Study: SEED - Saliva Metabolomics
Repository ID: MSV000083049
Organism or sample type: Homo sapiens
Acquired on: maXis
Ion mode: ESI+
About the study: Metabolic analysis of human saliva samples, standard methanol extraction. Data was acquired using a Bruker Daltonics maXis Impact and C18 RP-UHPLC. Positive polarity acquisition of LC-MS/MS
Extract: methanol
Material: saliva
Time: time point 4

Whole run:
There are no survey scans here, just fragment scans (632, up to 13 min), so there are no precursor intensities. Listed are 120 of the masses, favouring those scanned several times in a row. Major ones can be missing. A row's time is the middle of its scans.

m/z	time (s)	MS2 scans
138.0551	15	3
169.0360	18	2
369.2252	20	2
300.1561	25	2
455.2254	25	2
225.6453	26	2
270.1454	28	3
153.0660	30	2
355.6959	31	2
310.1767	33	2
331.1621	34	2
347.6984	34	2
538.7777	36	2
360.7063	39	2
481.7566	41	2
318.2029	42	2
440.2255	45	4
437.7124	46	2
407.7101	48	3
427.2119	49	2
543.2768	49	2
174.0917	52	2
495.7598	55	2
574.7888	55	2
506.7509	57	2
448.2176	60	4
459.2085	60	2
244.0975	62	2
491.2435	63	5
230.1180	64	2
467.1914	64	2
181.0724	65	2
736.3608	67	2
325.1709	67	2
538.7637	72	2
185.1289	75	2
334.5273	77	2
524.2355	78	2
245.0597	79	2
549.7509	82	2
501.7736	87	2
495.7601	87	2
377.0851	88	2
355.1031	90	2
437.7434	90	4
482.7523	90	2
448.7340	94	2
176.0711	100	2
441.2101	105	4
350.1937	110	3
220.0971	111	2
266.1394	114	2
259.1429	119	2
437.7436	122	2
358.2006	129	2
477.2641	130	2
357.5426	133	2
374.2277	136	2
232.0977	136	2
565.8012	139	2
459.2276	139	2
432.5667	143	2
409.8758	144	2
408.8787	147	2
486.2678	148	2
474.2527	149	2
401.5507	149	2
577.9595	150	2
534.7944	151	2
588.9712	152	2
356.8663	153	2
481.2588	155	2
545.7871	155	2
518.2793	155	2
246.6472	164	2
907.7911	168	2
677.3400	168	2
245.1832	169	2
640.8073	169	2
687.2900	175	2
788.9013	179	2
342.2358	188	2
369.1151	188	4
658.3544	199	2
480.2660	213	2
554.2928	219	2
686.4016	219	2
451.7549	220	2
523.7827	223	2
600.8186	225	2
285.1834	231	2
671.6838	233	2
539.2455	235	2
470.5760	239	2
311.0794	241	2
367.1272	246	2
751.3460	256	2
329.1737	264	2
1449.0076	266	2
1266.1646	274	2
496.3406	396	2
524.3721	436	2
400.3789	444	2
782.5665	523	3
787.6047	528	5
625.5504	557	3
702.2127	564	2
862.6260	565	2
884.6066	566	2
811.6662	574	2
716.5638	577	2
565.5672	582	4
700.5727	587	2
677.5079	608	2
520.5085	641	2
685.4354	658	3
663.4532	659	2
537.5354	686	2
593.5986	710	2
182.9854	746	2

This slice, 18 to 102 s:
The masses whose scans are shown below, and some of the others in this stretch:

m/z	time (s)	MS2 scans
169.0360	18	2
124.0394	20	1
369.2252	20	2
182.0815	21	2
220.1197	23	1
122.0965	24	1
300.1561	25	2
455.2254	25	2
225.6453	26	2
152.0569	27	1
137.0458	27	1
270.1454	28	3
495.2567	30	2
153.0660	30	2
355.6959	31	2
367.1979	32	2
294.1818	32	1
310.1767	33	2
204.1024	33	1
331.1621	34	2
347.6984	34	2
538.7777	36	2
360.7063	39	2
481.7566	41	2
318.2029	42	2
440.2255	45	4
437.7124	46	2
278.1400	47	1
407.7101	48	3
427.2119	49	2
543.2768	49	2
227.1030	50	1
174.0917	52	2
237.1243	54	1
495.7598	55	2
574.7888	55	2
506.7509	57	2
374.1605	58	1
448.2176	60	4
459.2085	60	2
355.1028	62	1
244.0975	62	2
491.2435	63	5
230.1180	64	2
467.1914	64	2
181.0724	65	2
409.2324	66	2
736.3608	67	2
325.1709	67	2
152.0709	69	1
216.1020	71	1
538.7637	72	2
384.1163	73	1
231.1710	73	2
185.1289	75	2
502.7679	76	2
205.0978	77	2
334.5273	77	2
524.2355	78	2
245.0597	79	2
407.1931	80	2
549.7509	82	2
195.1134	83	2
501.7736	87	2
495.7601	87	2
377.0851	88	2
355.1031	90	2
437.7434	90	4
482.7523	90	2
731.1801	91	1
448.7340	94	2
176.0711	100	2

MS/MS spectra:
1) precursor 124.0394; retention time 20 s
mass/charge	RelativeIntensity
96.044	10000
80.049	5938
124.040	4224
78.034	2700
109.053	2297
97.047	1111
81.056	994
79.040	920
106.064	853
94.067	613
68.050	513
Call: Best ion formula, uncertain: C6H6NO2+. This ion alone may not settle the call.
Fragment ions:
124.040 = C6H6NO2+ precursor
96.044 = C5H6NO+ (CO lost)
80.049 = C5H6N+ (CO2 lost)
78.034 = C5H4N+ (CH2O2 lost)
68.050 = C4H6N+ (C2O2 lost)

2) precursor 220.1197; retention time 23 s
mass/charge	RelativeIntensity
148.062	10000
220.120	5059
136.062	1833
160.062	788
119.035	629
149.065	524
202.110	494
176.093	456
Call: [M+H]+ of C10H13N5O; best candidate, uncertain: Zeatin, CC(=CCNc1nc[nH]c2ncnc1-2)CO.
Candidates for C10H13N5O [M+H]+, with the chance of each:
Zeatin, CC(=CCNc1nc[nH]c2ncnc1-2)CO (0.57)
3-ethyl-1-(7H-purin-6-yl)azetidin-3-ol, CCC1(O)CN(c2ncnc3nc[nH]c23)C1 (0.09)
not listed (0.34)
Fragment ions:
220.120 = C10H14N5O+ precursor
202.110 = C10H12N5+ (H2O lost)
176.093 = C8H10N5+ (C2H4O lost)
160.062 = C7H6N5+ (C3H8O lost)
148.062 = C6H6N5+ (C4H8O lost)
136.062 = C5H6N5+ (C5H8O lost)
119.035 = C5H3N4+

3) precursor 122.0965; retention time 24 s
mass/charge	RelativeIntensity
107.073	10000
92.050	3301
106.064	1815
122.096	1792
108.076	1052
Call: Ion C8H12N+, likely [M+H]+ of C8H11N; structure open.
Fragment ions:
122.096 = C8H12N+ precursor
107.073 = C7H9N+•
106.064 = C7H8N+ (CH4 lost)
92.050 = C6H6N+ (C2H6 lost)

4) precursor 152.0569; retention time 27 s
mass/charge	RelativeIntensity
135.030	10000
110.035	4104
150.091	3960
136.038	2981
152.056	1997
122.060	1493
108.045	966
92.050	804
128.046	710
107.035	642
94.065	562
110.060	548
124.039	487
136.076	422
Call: Ion formula C5H6N5O+; adduct and structure open.
Fragment ions:
152.056 = C5H6N5O+ precursor
136.038 = C5H4N4O+•
135.030 = C5H3N4O+ (NH3 lost)
110.035 = C4H4N3O+ (CH2N2 lost)
107.035 = C4H3N4+ (CH3NO lost)

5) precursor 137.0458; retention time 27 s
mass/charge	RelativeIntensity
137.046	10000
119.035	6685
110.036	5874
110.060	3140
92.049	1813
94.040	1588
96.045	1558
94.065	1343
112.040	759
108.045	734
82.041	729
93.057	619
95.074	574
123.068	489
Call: Ion C5H5N4O+, likely [M+H]+ of C5H4N4O; structure open.
Candidates for C5H4N4O [M+H]+, with the chance of each:
Hypoxanthine, Oc1ncnc2nc[nH]c12 (0.34)
Allopurinol, Oc1ncnc2n[nH]cc12 (0.19)
3-hydroxyimidazo[4,5-b]pyrazine, On1cnc2nccnc21 (0.09)
not listed (0.38)
Fragment ions:
137.046 = C5H5N4O+ precursor
119.035 = C5H3N4+ (H2O lost)
110.036 = C4H4N3O+ (HCN lost)
94.040 = C4H4N3+ (HNCO lost)
82.041 = C3H4N3+ (C2HNO lost)

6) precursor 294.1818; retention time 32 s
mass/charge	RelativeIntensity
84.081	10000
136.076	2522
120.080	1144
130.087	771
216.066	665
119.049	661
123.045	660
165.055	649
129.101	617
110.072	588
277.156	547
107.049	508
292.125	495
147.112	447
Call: Best ion formula, uncertain: C15H24N3O3+.
Fragment ions:
277.156 = C15H21N2O3+ (NH3 lost)
165.055 = C9H9O3+
147.112 = C6H15N2O2+
136.076 = C8H10NO+
130.087 = C6H12NO2+
123.045 = C7H7O2+
120.080 = C8H10N+
119.049 = C8H7O+
107.049 = C7H7O+
84.081 = C5H10N+

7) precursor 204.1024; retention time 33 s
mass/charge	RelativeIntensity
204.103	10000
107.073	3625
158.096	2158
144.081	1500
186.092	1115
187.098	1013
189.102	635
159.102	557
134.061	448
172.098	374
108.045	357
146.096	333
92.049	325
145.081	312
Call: Ion formula C12H14NO2+; adduct and structure open.
Candidates for C12H13NO2 [M+H]+, with the chance of each:
Cc1ccc(Cc2ccc(CO)o2)cn1 (in silico) (0.11)
not listed (0.89)
Fragment ions:
204.103 = C12H14NO2+ precursor
187.098 = C12H13NO+•
186.092 = C12H12NO+ (H2O lost)
158.096 = C11H12N+ (CH2O2 lost)
146.096 = C10H12N+ (C2H2O2 lost)
144.081 = C10H10N+ (C2H4O2 lost)
134.061 = C8H8NO+ (C4H6O lost)
108.045 = C6H6NO+ (C6H8O lost)
107.073 = C7H9N+•
92.049 = C6H6N+

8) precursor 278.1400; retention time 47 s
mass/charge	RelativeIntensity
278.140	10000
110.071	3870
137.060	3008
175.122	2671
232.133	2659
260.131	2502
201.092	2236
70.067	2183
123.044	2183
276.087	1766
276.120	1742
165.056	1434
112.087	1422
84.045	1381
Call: Fragments with one fitting formula: 110.071 C5H8N3+, 84.045 C4H6NO+. Often a marker: 110.071 (histidine immonium), 84.045 (glutamate or glutamine fragment); isomers are possible. No confident formula. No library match.

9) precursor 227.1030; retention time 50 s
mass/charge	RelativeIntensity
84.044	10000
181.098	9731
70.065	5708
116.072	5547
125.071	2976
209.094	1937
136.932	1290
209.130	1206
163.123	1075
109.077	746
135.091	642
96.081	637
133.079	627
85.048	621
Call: Ion formula C10H15N2O4+; adduct and structure open.
Fragment ions:
181.098 = C9H13N2O2+ (CH2O2 lost)
125.071 = C6H9N2O+
116.072 = C5H10NO2+
109.077 = C6H9N2+
96.081 = C6H10N+
84.044 = C4H6NO+
70.065 = C4H8N+

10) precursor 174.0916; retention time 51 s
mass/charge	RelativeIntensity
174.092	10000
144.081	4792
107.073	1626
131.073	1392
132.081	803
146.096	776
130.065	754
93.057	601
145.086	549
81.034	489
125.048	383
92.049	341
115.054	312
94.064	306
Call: Ion formula C11H12NO+; adduct and structure open.
Candidates, with the chance of each:
C[n+]1cccc(Cc2ccco2)c1 as [M]+ (in silico) (0.06)
5-(furan-2-ylmethyl)-2-methylpyridine, Cc1ccc(Cc2ccco2)cn1 as [M+H]+ (0.04)
not listed (0.90)
Fragment ions:
174.092 = C11H12NO+ precursor
146.096 = C10H12N+ (CO lost)
144.081 = C10H10N+ (CH2O lost)
132.081 = C9H10N+ (C2H2O lost)
131.073 = C9H9N+•
130.065 = C9H8N+ (C2H4O lost)
115.054 = C9H7+ (C2H5NO lost)
107.073 = C7H9N+•
94.064 = C6H8N+ (C5H4O lost)
93.057 = C6H7N+•
92.049 = C6H6N+ (C5H6O lost)
81.034 = C5H5O+ (C6H7N lost)

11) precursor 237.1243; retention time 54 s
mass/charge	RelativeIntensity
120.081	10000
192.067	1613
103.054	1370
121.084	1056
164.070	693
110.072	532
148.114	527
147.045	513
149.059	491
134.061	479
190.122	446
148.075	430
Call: Ion C12H17N2O3+, likely [M+H]+ of C12H16N2O3; structure open.
Fragment ions:
192.067 = C10H10NO3+ (C2H7N lost)
164.070 = C9H10NO2+ (C3H7NO lost)
148.075 = C9H10NO+ (C3H7NO2 lost)
147.045 = C9H7O2+ (C3H10N2O lost)
134.061 = C8H8NO+
120.081 = C8H10N+
103.054 = C8H7+

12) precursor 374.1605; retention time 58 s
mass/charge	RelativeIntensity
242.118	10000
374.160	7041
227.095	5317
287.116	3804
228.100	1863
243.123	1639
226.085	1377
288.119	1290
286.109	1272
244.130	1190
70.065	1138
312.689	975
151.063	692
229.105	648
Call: Best ion formula, uncertain: C20H24NO6+.
Fragment ions:
374.160 = C20H24NO6+ precursor
287.116 = C16H17NO4+•
242.118 = C15H16NO2+
227.095 = C14H13NO2+•
226.085 = C14H12NO2+
70.065 = C4H8N+

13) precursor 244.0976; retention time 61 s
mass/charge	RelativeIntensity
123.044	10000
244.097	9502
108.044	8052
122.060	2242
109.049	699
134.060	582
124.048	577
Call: Level 3: related to the [M+H]+ ion of Equol, Oc1ccc(C2COc3cc(O)ccc3C2)cc1, with +N -CH (+0.9952 Da). Likely C14H13NO3, observed as [M+H]+. The link is tentative.
Fragment ions:
244.097 = C14H14NO3+ precursor
134.060 = C8H8NO+
123.044 = C7H7O2+
122.060 = C7H8NO+
108.044 = C6H6NO+

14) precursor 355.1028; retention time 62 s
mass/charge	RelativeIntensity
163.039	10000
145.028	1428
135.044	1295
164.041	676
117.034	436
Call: [M+H]+ of Chlorogenic Acid (C16H18O9); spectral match. O=C(C=Cc1ccc(O)c(O)c1)OC1CC(O)(C(=O)O)CC(O)C1O The spectrum does not separate it from Cryptochlorogenic acid (O=C(C=Cc1ccc(O)c(O)c1)OC1C(O)CC(O)(C(=O)O)CC1O).
Fragment ions:
163.039 = C9H7O3+
145.028 = C9H5O2+
135.044 = C8H7O2+
117.034 = C8H5O+

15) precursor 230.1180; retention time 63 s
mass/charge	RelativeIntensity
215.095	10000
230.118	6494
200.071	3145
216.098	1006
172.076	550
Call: Ion C14H16NO2+, likely [M+H]+ of C14H15NO2; structure open.
Fragment ions:
230.118 = C14H16NO2+ precursor
215.095 = C13H13NO2+•
200.071 = C12H10NO2+ (C2H6 lost)
172.076 = C11H10NO+ (C3H6O lost)

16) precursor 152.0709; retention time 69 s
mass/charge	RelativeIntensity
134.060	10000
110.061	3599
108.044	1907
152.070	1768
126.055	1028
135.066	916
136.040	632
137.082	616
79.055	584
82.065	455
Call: Ion C8H10NO2+, likely [M+H]+ of C8H9NO2; structure open.
Fragment ions:
152.070 = C8H10NO2+ precursor
136.040 = C7H6NO2+ (CH4 lost)
134.060 = C8H8NO+ (H2O lost)
126.055 = C6H8NO2+ (C2H2 lost)
110.061 = C6H8NO+ (C2H2O lost)
108.044 = C6H6NO+ (C2H4O lost)
82.065 = C5H8N+ (C3H2O2 lost)
79.055 = C6H7+ (C2H3NO2 lost)

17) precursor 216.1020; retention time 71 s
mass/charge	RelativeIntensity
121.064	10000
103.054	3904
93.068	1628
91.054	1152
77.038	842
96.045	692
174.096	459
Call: Ion formula C13H14NO2+; adduct and structure open.
Fragment ions:
121.064 = C8H9O+ (C5H5NO lost)
103.054 = C8H7+
96.045 = C5H6NO+
91.054 = C7H7+
77.038 = C6H5+

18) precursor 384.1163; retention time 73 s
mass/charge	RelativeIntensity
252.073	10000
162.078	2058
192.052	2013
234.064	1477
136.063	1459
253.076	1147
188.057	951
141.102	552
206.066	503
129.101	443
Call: [M+H]+, C14H17N5O8, C(CC(=O)O)(Nc1ncnc2c1ncn2C1OC(CO)C(O)C1O)C(=O)O, S-N6-succinyladenosine [level 2].
Fragment ions:
252.073 = C9H10N5O4+ (*n1cnc2c(NC(CC(=O)O)C(=O)O)ncnc21)
206.066 = C7H12NO6+
192.052 = C7H6N5O2+
188.057 = C8H6N5O+
162.078 = C7H8N5+
136.063 = C7H8N2O+•

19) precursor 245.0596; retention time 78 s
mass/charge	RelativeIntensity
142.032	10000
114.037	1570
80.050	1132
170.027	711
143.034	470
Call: Ion C9H13N2O4S+, likely [M+H]+ of C9H12N2O4S; structure open.
Candidates for C9H12N2O4S [M+H]+, with the chance of each:
O=C(O)CNC(=O)C1CSC2CCC(=O)N21 (in silico) (0.10)
O=C(O)CNC(=O)C12CCC(=O)N1CCS2 (in silico) (0.05)
not listed (0.85)
Fragment ions:
170.027 = C7H8NO2S+ (C2H5NO2 lost)
142.032 = C6H8NOS+
114.037 = C5H8NS+
80.050 = C5H6N+

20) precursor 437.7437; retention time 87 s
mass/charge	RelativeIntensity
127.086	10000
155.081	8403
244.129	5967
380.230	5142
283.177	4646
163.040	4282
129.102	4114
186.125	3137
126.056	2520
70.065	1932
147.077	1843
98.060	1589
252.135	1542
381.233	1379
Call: Fragments with one fitting formula: 126.056 C6H8NO2+, 98.060 C5H8NO+, 70.065 C4H8N+. Often a marker: 70.065 (proline immonium); isomers are possible. No confident formula. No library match.

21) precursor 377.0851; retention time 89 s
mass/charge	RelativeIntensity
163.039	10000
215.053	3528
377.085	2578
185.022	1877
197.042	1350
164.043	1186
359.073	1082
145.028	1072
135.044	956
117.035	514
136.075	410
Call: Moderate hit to Chlorogenic Acid, C1(OC(=O)C=Cc2ccc(O)c(O)c2)CC(O)(C(=O)O)CC(O)C1O; C16H18O9 as [M+Na]+. The formula is firmer than the structure. Alternative with the same formula: Cryptochlorogenic acid (O=C(C=Cc1ccc(O)c(O)c1)OC1C(O)CC(O)(C(=O)O)CC1O).
Fragment ions:
377.085 = C16H18NaO9+ precursor
215.053 = C7H12NaO6+
197.042 = C7H10NaO5+
185.022 = C9H6NaO3+
163.039 = C9H7O3+
145.028 = C9H5O2+
135.044 = C8H7O2+

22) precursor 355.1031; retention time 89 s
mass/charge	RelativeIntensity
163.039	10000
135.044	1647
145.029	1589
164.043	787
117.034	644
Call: Comes out with scan 21, and the two masses fit one molecule, C16H18O9, as [M+Na]+ there and [M+H]+ here. Chlorogenic Acid, C16H18O9, [M+H]+, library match (level 2). SMILES O=C(C=Cc1ccc(O)c(O)c1)OC1CC(O)(C(=O)O)CC(O)C1O Could also be Cryptochlorogenic acid (O=C(C=Cc1ccc(O)c(O)c1)OC1C(O)CC(O)(C(=O)O)CC1O).
Fragment ions:
163.039 = C9H7O3+
145.029 = C9H5O2+
135.044 = C8H7O2+
117.034 = C8H5O+

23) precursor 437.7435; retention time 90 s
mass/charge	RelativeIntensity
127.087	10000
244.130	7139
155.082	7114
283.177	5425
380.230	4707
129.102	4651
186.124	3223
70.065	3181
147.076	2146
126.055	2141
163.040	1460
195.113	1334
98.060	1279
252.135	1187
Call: Fragments with one fitting formula: 147.076 C5H11N2O3+, 126.055 C6H8NO2+, 98.060 C5H8NO+, 70.065 C4H8N+. Often a marker: 70.065 (proline immonium); isomers are possible. No confident formula. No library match.

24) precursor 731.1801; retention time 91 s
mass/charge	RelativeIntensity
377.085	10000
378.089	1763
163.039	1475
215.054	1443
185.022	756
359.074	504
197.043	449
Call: Elutes with scan 22, and the two masses fit one molecule, C16H18O9, as [M+H]+ there and [2M+Na]+ here. The ion is then C32H36NaO18+.
Fragment ions:
359.074 = C16H16NaO8+
197.043 = C7H10NaO5+
185.022 = C9H6NaO3+
163.039 = C9H7O3+

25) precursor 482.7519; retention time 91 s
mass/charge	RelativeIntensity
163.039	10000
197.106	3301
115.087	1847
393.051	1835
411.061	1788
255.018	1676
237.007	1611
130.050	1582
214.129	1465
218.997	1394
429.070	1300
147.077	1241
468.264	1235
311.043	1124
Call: Fragments with one fitting formula: 130.050 C5H8NO3+, 115.087 C5H11N2O+. No confident formula. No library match.

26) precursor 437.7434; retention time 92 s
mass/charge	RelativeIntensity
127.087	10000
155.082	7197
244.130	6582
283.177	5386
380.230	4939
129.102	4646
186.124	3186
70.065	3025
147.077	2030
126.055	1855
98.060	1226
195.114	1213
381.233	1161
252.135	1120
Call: Fragments with one fitting formula: 126.055 C6H8NO2+, 70.065 C4H8N+. Often a marker: 70.065 (proline immonium); isomers are possible. No confident formula. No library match.

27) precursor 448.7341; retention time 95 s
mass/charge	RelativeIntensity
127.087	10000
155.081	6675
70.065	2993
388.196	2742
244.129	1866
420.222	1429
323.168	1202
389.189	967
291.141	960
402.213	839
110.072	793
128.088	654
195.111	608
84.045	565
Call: Fragments with one fitting formula: 127.087 C6H11N2O+, 84.045 C4H6NO+, 70.065 C4H8N+. Often a marker: 70.065 (proline immonium); isomers are possible. No confident formula. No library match.

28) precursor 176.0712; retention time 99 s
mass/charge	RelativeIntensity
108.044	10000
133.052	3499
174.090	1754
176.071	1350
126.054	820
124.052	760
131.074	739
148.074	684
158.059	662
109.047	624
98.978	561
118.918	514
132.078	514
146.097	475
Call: Ion C10H10NO2+, likely [M+H]+ of C10H9NO2; structure open.
Candidates for C10H9NO2 [M+H]+, with the chance of each:
Oc1ccc(Cc2ccco2)nc1 (in silico) (0.17)
not listed (0.83)
Fragment ions:
176.071 = C10H10NO2+ precursor
158.059 = C10H8NO+ (H2O lost)
133.052 = C8H7NO+•
126.054 = C6H8NO2+ (C4H2 lost)
108.044 = C6H6NO+ (C4H4O lost)

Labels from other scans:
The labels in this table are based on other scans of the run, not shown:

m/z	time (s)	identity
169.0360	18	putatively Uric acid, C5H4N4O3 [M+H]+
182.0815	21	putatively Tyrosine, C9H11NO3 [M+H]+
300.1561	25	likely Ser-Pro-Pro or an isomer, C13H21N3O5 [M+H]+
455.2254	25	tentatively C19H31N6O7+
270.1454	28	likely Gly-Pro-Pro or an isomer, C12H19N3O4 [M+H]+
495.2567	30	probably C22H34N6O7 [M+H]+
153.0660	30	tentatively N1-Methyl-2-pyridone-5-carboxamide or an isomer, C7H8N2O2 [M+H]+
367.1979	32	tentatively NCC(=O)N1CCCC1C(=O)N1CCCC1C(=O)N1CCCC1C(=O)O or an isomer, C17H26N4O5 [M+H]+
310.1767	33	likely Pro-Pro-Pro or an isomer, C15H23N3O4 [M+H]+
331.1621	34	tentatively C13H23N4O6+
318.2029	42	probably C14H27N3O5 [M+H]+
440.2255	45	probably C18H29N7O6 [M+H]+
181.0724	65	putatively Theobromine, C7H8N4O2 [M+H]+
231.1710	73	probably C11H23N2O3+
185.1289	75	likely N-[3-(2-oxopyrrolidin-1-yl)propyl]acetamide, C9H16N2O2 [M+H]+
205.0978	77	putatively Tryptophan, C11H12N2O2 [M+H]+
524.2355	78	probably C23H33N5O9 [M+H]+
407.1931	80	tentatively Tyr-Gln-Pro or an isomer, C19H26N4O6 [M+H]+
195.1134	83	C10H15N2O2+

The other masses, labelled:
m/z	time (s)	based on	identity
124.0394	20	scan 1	tentatively C6H6NO2+
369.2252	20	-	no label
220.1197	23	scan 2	tentatively Zeatin, C10H13N5O [M+H]+
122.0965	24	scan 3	probably C8H11N [M+H]+
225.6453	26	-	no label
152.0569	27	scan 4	C5H6N5O+
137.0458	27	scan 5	probably C5H4N4O [M+H]+
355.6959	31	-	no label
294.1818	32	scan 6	tentatively C15H24N3O3+
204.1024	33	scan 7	C12H14NO2+
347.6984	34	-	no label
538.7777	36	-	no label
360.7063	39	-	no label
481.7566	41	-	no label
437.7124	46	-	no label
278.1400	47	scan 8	no label
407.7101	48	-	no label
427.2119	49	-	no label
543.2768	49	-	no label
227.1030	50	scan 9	C10H15N2O4+
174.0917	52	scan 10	C11H12NO+
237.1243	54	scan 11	probably C12H16N2O3 [M+H]+
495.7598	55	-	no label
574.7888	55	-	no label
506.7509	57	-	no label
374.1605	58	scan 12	tentatively C20H24NO6+
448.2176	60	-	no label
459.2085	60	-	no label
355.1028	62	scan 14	putatively Chlorogenic Acid or an isomer, C16H18O9 [M+H]+
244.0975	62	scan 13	probably C14H13NO3 [M+H]+
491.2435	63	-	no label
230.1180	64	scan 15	probably C14H15NO2 [M+H]+
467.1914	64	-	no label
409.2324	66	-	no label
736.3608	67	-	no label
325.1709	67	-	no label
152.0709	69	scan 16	probably C8H9NO2 [M+H]+
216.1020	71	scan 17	C13H14NO2+
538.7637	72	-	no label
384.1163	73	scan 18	putatively S-N6-succinyladenosine, C14H17N5O8 [M+H]+
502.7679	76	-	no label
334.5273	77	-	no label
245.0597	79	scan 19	probably C9H12N2O4S [M+H]+
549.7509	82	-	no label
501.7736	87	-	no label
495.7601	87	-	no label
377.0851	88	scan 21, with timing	probably [M+Na]+ of the molecule that gives 355.1031 (putatively Chlorogenic Acid or an isomer)
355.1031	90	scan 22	putatively Chlorogenic Acid or an isomer, C16H18O9 [M+H]+
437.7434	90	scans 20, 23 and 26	no label
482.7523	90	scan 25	no label
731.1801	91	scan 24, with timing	probably [2M+Na]+ of the molecule that gives 355.1031 (putatively Chlorogenic Acid or an isomer)
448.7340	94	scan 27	no label
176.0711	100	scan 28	probably C10H9NO2 [M+H]+

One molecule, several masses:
- At 90 s, 3 masses probably come from one molecule, putatively Chlorogenic Acid or an isomer (C16H18O9): 355.1031 [M+H]+, 377.0851 [M+Na]+ and 731.1801 [2M+Na]+.